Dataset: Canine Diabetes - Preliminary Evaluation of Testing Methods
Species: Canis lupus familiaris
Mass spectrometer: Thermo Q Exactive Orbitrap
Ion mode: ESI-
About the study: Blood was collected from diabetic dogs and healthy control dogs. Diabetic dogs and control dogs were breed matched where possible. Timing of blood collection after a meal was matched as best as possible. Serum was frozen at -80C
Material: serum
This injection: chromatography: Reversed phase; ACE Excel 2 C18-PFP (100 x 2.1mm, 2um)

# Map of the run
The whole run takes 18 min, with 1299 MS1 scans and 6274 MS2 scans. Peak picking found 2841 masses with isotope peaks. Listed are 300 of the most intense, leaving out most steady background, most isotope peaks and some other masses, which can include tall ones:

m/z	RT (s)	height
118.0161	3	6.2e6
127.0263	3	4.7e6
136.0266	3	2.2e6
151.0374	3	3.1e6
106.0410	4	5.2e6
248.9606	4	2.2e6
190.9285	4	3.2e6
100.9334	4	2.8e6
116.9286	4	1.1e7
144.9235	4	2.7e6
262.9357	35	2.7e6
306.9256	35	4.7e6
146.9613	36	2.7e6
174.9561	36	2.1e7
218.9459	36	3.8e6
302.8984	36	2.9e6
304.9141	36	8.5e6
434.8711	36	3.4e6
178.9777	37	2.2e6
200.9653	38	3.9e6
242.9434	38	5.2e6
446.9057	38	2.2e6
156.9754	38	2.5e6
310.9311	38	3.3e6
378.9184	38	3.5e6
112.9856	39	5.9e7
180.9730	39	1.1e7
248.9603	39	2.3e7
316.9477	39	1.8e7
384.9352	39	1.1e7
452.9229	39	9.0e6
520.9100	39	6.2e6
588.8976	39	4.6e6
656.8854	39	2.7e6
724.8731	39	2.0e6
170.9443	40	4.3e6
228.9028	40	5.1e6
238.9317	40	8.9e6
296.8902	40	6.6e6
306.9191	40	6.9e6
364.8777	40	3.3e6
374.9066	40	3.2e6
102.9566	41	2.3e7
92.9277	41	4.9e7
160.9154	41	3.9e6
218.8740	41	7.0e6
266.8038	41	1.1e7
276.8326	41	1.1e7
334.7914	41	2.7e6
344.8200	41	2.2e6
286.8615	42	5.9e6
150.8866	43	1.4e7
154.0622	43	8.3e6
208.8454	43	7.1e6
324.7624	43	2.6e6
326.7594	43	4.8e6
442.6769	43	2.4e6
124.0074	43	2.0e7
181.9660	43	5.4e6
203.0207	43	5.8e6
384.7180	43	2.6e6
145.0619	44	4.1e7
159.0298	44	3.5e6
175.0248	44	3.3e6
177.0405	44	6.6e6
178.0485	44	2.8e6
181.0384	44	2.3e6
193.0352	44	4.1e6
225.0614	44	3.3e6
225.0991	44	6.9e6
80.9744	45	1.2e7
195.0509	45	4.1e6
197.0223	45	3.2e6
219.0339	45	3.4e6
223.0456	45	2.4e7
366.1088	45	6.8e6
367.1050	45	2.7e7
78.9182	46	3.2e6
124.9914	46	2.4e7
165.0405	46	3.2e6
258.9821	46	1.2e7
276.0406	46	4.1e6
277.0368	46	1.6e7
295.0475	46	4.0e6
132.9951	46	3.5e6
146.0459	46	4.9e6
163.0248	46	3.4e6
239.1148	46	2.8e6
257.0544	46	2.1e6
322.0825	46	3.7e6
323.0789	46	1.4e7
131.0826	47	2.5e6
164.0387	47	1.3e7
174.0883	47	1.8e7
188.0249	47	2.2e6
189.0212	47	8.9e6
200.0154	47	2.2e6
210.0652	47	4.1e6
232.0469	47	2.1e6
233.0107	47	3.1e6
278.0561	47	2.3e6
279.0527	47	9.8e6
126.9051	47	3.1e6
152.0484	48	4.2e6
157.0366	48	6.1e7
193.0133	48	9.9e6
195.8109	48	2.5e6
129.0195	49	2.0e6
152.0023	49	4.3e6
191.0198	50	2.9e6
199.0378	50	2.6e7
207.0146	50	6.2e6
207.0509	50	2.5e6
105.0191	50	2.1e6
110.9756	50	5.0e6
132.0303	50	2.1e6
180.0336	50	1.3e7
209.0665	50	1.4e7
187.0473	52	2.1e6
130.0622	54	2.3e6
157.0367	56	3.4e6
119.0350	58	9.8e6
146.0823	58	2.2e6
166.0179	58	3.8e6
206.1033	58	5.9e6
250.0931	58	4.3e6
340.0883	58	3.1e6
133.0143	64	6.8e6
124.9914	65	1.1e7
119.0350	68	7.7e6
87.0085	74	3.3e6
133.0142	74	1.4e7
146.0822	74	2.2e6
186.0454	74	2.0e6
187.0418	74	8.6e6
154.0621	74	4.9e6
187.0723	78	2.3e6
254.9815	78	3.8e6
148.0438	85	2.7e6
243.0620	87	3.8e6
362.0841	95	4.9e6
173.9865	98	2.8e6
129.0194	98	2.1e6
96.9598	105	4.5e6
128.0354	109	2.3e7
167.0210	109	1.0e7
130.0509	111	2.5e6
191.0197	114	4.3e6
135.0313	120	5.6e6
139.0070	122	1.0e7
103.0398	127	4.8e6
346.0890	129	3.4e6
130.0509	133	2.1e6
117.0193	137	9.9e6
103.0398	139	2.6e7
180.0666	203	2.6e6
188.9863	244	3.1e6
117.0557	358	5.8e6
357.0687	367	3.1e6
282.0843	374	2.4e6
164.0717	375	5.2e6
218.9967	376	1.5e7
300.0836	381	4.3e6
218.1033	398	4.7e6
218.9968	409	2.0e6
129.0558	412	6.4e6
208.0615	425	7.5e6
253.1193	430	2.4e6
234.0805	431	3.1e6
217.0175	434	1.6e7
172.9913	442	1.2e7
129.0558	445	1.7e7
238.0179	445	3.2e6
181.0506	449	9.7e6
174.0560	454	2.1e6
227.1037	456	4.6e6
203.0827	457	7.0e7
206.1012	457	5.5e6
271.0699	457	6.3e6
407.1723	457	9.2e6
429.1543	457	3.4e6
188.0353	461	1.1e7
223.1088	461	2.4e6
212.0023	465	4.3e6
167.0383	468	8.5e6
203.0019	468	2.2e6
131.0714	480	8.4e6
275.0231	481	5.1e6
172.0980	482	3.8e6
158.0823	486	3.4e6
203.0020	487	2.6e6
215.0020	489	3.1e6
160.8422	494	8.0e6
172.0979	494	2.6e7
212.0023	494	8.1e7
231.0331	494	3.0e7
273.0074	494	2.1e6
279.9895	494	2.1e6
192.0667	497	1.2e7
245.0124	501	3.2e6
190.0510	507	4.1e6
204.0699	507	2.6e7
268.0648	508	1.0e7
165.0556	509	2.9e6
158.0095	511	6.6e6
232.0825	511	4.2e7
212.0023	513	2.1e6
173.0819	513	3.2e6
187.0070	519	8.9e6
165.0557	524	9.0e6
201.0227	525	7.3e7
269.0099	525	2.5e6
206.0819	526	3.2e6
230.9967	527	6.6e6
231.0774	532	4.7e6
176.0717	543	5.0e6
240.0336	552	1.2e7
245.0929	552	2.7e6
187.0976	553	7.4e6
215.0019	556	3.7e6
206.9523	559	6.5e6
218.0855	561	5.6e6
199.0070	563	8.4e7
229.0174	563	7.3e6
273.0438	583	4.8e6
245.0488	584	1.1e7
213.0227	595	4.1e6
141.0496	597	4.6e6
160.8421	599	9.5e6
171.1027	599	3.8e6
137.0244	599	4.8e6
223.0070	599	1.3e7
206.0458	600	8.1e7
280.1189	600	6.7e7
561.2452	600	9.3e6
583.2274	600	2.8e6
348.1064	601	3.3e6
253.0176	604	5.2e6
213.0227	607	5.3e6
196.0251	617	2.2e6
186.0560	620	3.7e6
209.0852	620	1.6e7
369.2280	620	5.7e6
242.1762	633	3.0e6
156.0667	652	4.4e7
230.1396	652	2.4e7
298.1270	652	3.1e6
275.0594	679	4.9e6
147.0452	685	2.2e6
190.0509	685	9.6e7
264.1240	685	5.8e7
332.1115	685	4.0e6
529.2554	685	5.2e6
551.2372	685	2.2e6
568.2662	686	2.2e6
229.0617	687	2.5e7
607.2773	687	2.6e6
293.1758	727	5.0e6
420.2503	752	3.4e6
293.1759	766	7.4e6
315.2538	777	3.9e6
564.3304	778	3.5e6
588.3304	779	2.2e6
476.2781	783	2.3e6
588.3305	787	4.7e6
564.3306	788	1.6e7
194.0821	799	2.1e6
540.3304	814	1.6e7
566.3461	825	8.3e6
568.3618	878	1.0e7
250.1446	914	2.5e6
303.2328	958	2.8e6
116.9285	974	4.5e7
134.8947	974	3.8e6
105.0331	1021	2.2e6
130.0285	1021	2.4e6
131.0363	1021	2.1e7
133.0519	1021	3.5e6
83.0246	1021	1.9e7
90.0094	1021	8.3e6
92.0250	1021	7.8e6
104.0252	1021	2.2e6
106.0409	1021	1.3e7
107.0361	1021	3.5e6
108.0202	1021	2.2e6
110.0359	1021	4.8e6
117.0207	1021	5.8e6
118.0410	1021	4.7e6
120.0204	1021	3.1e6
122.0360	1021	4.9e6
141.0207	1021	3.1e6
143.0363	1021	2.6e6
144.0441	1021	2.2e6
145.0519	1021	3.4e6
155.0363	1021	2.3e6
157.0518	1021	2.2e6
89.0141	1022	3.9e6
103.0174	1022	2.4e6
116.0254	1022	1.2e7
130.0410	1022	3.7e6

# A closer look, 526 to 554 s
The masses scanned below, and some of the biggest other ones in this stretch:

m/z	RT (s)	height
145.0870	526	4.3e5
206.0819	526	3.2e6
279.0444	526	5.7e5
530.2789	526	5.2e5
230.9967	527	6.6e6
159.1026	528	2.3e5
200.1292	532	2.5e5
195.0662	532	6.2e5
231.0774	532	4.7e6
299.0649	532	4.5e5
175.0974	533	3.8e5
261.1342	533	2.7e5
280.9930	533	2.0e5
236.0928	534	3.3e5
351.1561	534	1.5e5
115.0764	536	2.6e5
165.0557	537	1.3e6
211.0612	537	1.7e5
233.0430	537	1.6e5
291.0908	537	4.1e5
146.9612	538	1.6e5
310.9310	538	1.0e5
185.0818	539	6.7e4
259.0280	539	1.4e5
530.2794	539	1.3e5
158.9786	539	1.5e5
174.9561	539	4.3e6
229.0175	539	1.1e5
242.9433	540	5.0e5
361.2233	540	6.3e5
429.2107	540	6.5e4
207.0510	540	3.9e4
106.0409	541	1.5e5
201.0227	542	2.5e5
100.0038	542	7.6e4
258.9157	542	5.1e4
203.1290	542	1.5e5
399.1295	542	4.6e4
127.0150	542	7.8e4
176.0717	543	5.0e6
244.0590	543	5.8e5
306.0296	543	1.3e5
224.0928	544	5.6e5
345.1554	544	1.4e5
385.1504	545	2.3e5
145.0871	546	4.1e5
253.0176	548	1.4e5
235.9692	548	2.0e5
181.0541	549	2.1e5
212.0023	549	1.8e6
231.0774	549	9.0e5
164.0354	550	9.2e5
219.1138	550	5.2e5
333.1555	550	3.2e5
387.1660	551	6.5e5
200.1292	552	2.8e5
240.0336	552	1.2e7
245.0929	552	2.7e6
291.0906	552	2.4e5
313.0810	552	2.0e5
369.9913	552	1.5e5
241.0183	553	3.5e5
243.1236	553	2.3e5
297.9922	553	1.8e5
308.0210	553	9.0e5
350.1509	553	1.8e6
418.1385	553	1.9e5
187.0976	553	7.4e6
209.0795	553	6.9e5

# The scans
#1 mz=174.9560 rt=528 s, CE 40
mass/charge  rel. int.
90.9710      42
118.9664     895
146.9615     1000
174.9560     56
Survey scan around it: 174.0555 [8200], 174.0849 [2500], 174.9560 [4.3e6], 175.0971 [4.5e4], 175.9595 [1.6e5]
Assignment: Likely calcium adduct ion: CaC3H3O6-. (p = 0.89)

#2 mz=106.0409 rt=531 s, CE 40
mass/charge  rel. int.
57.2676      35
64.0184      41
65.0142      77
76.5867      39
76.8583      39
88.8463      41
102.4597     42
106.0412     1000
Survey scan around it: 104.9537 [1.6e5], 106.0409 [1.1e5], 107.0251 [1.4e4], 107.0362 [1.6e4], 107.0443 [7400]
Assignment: Likely formula C5H5N3 ([M-H]-, ion C5H4N3-).

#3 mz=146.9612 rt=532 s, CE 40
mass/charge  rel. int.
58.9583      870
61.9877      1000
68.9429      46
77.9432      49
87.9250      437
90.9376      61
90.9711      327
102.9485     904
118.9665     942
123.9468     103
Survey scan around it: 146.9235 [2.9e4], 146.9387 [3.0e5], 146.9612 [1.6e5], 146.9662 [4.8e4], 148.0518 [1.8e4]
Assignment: Reads as inorganic or metal-containing ion. (p = 0.80) The spectrum may be mixed.

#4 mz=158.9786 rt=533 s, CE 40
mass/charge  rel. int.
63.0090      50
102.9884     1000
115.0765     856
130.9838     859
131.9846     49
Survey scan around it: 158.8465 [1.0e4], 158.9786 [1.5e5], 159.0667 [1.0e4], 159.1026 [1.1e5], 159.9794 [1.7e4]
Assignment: Likely magnesium adduct ion: MgC3H3O6-. This scan alone may not settle the call. (p = 0.84)

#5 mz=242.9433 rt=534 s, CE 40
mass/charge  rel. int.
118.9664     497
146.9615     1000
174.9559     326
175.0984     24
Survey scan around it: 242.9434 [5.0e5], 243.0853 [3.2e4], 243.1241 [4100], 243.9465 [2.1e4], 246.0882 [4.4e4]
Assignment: Reads as inorganic or metal-containing ion. (p = 0.80)

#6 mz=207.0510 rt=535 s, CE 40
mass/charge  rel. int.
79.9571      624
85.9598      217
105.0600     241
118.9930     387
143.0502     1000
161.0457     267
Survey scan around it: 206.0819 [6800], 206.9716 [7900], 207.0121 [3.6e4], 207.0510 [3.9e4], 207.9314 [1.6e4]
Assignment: Tentative composition C7H11O7-. The spectrum may be mixed.

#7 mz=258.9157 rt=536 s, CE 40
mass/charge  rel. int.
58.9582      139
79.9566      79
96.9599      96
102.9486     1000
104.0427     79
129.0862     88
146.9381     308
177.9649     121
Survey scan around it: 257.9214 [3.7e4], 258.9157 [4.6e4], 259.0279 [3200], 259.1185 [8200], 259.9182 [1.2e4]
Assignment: Reads as inorganic or metal-containing ion. (p = 0.80)

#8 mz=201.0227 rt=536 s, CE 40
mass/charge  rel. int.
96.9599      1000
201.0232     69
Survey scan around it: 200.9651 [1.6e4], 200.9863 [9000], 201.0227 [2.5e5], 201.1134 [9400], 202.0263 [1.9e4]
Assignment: The ion is C8H9O4S-. (p = 0.99).
Annotated peaks: 96.9599 HO4S- | 201.0232 C8H9O4S- precursor

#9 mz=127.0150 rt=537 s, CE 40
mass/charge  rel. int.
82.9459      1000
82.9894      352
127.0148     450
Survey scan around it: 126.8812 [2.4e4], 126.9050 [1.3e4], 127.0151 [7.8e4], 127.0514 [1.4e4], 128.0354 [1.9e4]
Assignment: Reads as inorganic or metal-containing ion. This scan alone may not settle the call. (p = 0.78) The spectrum may be mixed.

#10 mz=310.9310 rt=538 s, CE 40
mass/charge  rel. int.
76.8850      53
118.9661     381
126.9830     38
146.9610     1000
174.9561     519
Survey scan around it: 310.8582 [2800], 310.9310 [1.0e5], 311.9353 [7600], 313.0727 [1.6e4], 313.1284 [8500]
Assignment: Reads as inorganic or metal-containing ion. This scan alone may not settle the call. (p = 0.78)

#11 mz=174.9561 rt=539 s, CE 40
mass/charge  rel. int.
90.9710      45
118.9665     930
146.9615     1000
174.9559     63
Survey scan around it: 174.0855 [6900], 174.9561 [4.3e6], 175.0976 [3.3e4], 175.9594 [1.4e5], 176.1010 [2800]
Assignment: Likely calcium adduct ion: CaC3H3O6-. (p = 0.89)

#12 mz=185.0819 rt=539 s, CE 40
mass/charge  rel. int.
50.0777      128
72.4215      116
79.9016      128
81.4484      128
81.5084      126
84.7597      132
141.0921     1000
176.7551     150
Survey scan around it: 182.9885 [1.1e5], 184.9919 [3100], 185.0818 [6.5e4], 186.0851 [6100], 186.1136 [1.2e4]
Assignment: Likely formula C9H14O4 ([M-H]-, ion C9H13O4-). (p = 0.88).
Annotated peaks: 141.0921 C8H13O2-

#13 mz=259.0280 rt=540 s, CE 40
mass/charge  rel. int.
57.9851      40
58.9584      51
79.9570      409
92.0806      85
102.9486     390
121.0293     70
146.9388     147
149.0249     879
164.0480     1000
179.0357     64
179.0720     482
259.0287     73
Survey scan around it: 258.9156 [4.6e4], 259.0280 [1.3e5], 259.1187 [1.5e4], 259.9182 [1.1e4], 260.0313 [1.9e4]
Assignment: Likely formula C10H12O6S ([M-H]-, ion C10H11O6S-). (p = 0.86).
Annotated peaks: 121.0293 C7H5O2- | 149.0249 C8H5O3- | 164.0480 C9H8O3-• | 179.0357 C9H7O4- | 179.0720 C10H11O3- | 259.0287 C10H11O6S- precursor

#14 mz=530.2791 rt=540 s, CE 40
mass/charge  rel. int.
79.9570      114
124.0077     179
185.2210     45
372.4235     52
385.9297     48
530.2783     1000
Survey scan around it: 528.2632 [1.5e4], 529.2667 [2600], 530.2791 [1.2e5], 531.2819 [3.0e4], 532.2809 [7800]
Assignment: Tentative composition C26H44NO8S-. (p = 0.89).
Chance of each structure for C26H45NO8S [M-H]-: CC(CCC(=O)NCCS(=O)(=O)O)C1CCC2(O)C3C(O)CC4CC(O)CC(O)C4(C)C3CCC12C (0.37) | CC(CC(O)C=O)C1CC(O)C2C3C(O)CC4CC(O)(NCCS(=O)(=O)O)CCC4(C)C3CCC12C (0.14) | CCC12CCC(O)CC1C(O)C(O)C1C3CCC(C(C)CCC(=O)NCCS(=O)(=O)O)C3C(O)CC12 (0.08) | CC(CCC(=O)NCCS(=O)(=O)O)C1CCC2C3C(O)CC4C(O)C(O)CCC4(C)C3CC(O)C12C (0.07) | CC(CC(O)C(=O)NCCS(=O)(=O)O)C1CC(O)C2C3C(O)CC4CC(O)CCC4(C)C3CCC12C (0.04) | other (0.30)
Annotated peaks: 124.0077 C2H6NO3S- | 530.2783 C26H44NO8S- precursor

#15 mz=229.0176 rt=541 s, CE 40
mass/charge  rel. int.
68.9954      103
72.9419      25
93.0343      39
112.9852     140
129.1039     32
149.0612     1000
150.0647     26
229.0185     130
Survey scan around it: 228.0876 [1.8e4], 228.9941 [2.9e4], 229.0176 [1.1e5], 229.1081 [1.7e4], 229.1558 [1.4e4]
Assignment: Tentative composition C9H9O5S-. (p = 0.81).
Annotated peaks: 149.0612 C9H9O2- | 229.0185 C9H9O5S- precursor

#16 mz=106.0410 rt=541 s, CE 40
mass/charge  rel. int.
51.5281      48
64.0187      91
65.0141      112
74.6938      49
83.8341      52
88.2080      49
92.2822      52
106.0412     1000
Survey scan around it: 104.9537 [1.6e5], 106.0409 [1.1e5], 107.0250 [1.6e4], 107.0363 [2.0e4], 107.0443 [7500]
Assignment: Likely formula C5H5N3 ([M-H]-, ion C5H4N3-).

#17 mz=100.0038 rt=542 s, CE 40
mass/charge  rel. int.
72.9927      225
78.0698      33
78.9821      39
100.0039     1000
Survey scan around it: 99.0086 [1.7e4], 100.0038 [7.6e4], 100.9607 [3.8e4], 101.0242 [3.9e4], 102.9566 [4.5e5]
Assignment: Tentative composition C3H2NO3-. (p = 0.52).
Annotated peaks: 72.9927 C2HO3- | 100.0039 C3H2NO3- precursor

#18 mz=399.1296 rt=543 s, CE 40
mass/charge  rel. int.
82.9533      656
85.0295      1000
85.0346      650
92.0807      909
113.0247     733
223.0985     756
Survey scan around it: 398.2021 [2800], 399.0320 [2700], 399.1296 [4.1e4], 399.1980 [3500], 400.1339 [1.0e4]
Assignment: Tentative composition C18H23O10-. (p = 0.68).
Chance of each structure for C18H24O10 [M-H]-: COc1cc(CCCCC(=O)OC2OC(C(=O)O)C(O)C(O)C2O)ccc1O (0.20) | other (0.80)
Annotated peaks: 85.0295 C4H5O2- | 113.0247 C5H5O3- | 223.0985 C12H15O4-

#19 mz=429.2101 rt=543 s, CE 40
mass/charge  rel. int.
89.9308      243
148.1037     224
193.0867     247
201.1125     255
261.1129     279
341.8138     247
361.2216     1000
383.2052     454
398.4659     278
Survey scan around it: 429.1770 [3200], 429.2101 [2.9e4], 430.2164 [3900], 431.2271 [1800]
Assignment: Tentative formulas, best first: C25H33O4S-, score 0.24. Neutral losses: CH2O2 to 383.2052.

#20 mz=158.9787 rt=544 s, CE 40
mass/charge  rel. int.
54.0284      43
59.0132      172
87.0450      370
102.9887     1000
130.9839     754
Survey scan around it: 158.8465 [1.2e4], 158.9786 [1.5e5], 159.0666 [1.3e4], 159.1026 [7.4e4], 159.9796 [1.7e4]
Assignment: Neutral losses: CO to 130.9839.

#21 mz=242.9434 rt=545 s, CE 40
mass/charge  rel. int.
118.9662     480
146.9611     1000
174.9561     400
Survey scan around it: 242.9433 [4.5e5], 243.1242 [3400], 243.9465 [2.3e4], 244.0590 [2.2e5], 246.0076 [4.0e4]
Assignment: Reads as inorganic or metal-containing ion. This scan alone may not settle the call. (p = 0.78)

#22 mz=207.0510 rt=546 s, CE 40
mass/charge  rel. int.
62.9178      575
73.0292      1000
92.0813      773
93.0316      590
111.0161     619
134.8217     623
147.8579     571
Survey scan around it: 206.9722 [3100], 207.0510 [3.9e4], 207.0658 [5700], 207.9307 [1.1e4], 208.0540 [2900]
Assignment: Tentative composition C7H11O7-. Some main peaks are unassigned, so the spectrum may be mixed.

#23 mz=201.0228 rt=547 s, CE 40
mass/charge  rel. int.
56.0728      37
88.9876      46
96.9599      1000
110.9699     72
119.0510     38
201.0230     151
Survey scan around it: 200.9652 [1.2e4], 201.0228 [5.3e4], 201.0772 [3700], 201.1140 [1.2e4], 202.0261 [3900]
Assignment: Tentative composition C8H9O4S-. (p = 0.89).
Annotated peaks: 88.9876 C2HO4- | 96.9599 HO4S- | 201.0230 C8H9O4S- precursor

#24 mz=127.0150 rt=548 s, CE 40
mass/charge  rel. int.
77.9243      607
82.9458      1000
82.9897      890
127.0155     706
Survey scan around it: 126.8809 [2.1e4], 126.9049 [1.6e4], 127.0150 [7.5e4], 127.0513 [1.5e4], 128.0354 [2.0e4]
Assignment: Tentative composition C4H3N2O3-. The spectrum may be mixed.

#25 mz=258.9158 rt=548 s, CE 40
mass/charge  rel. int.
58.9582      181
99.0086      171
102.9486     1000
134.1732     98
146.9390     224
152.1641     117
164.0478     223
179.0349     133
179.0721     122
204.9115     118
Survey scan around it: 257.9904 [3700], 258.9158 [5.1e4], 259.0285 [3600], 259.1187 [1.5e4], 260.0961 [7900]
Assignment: Reads as inorganic or metal-containing ion. (p = 0.80)

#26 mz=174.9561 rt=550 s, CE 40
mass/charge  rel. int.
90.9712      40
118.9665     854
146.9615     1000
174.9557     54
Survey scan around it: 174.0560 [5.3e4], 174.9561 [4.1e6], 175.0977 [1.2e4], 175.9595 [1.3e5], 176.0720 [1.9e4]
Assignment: Likely calcium adduct ion: CaC3H3O6-. (p = 0.89)

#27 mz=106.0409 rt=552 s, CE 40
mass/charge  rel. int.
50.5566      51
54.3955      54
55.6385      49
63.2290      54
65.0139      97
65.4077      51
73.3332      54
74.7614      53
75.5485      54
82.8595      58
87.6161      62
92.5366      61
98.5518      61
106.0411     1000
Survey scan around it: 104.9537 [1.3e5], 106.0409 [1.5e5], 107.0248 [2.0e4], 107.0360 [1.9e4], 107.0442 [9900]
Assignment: The ion is C5H4N3-. This scan alone may not settle the call.

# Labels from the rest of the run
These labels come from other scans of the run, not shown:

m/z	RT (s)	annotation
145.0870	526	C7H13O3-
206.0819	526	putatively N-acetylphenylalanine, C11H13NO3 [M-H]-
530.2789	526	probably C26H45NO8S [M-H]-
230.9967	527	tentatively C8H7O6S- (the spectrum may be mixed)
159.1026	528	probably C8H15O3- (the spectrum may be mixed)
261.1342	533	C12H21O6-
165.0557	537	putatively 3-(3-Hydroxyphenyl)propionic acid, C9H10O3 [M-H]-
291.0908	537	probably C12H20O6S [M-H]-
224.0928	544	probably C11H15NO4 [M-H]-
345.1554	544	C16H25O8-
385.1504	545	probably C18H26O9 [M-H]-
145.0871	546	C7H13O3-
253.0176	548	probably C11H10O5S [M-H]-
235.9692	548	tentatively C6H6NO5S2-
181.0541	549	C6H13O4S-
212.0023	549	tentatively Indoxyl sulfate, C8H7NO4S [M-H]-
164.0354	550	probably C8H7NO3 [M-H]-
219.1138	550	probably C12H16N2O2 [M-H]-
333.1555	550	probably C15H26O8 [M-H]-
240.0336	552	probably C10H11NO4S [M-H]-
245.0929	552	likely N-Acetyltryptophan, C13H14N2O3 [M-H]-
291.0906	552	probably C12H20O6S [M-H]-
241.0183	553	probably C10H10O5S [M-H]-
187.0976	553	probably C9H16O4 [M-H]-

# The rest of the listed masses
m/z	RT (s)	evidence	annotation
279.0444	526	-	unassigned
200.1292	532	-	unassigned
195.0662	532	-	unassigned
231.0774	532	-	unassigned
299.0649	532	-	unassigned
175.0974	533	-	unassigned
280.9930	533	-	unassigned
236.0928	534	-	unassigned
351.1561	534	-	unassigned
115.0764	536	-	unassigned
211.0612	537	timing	probably [M+HCOO]- of the molecule that gives 165.0557 (putatively 3-(3-Hydroxyphenyl)propionic acid)
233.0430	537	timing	probably [M-H+HCOONa]- of the molecule that gives 165.0557 (putatively 3-(3-Hydroxyphenyl)propionic acid)
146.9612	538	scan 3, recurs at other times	probably an inorganic or metal-containing ion (perhaps background, or a peak's tail)
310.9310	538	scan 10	probably an inorganic or metal-containing ion
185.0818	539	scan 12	probably C9H14O4 [M-H]-
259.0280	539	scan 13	probably C10H12O6S [M-H]-
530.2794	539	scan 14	tentatively C26H44NO8S-
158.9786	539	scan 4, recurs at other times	probably a magnesium adduct ion (perhaps background, or a peak's tail)
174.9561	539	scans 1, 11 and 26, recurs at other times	probably a calcium adduct ion (perhaps background, or a peak's tail)
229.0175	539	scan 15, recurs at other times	tentatively C9H9O5S- (perhaps background, or a peak's tail)
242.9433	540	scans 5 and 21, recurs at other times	probably an inorganic or metal-containing ion (perhaps background, or a peak's tail)
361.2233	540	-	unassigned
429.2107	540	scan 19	unassigned
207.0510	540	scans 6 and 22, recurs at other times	tentatively C7H11O7- (the spectrum may be mixed) (perhaps background, or a peak's tail)
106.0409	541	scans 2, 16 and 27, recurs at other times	probably C5H5N3 [M-H]- (perhaps background, or a peak's tail)
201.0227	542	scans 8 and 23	C8H9O4S-
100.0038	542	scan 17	tentatively C3H2NO3-
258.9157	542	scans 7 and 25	probably an inorganic or metal-containing ion
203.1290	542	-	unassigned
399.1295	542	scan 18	tentatively C18H23O10-
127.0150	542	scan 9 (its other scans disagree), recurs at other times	probably an inorganic or metal-containing ion (perhaps background, or a peak's tail)
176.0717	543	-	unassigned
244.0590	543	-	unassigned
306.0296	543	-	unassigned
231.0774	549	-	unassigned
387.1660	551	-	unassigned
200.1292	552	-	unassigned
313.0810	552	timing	probably [M-H+HCOONa]- of the molecule that gives 245.0929 (likely N-Acetyltryptophan)
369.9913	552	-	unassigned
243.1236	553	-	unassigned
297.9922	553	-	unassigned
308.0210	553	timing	probably [M-H+HCOONa]- of the molecule that gives 240.0336 (C10H11NO4S)
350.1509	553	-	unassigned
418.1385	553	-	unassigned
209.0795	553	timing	probably [M+Na-2H]- of the molecule that gives 187.0976 (C9H16O4)

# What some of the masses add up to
- At 537 s, 3 masses probably come from one molecule, putatively 3-(3-Hydroxyphenyl)propionic acid (C9H10O3): 165.0557 [M-H]-, 211.0612 [M+HCOO]- and 233.0430 [M-H+HCOONa]-.
- At 552 s, 2 masses probably come from one molecule, likely N-Acetyltryptophan (C13H14N2O3): 245.0929 [M-H]- and 313.0810 [M-H+HCOONa]-.
- At 552 s, 2 masses probably come from one molecule, C10H11NO4S: 240.0336 [M-H]- and 308.0210 [M-H+HCOONa]-.
- At 553 s, 2 masses probably come from one molecule, C9H16O4: 187.0976 [M-H]- and 209.0795 [M+Na-2H]-.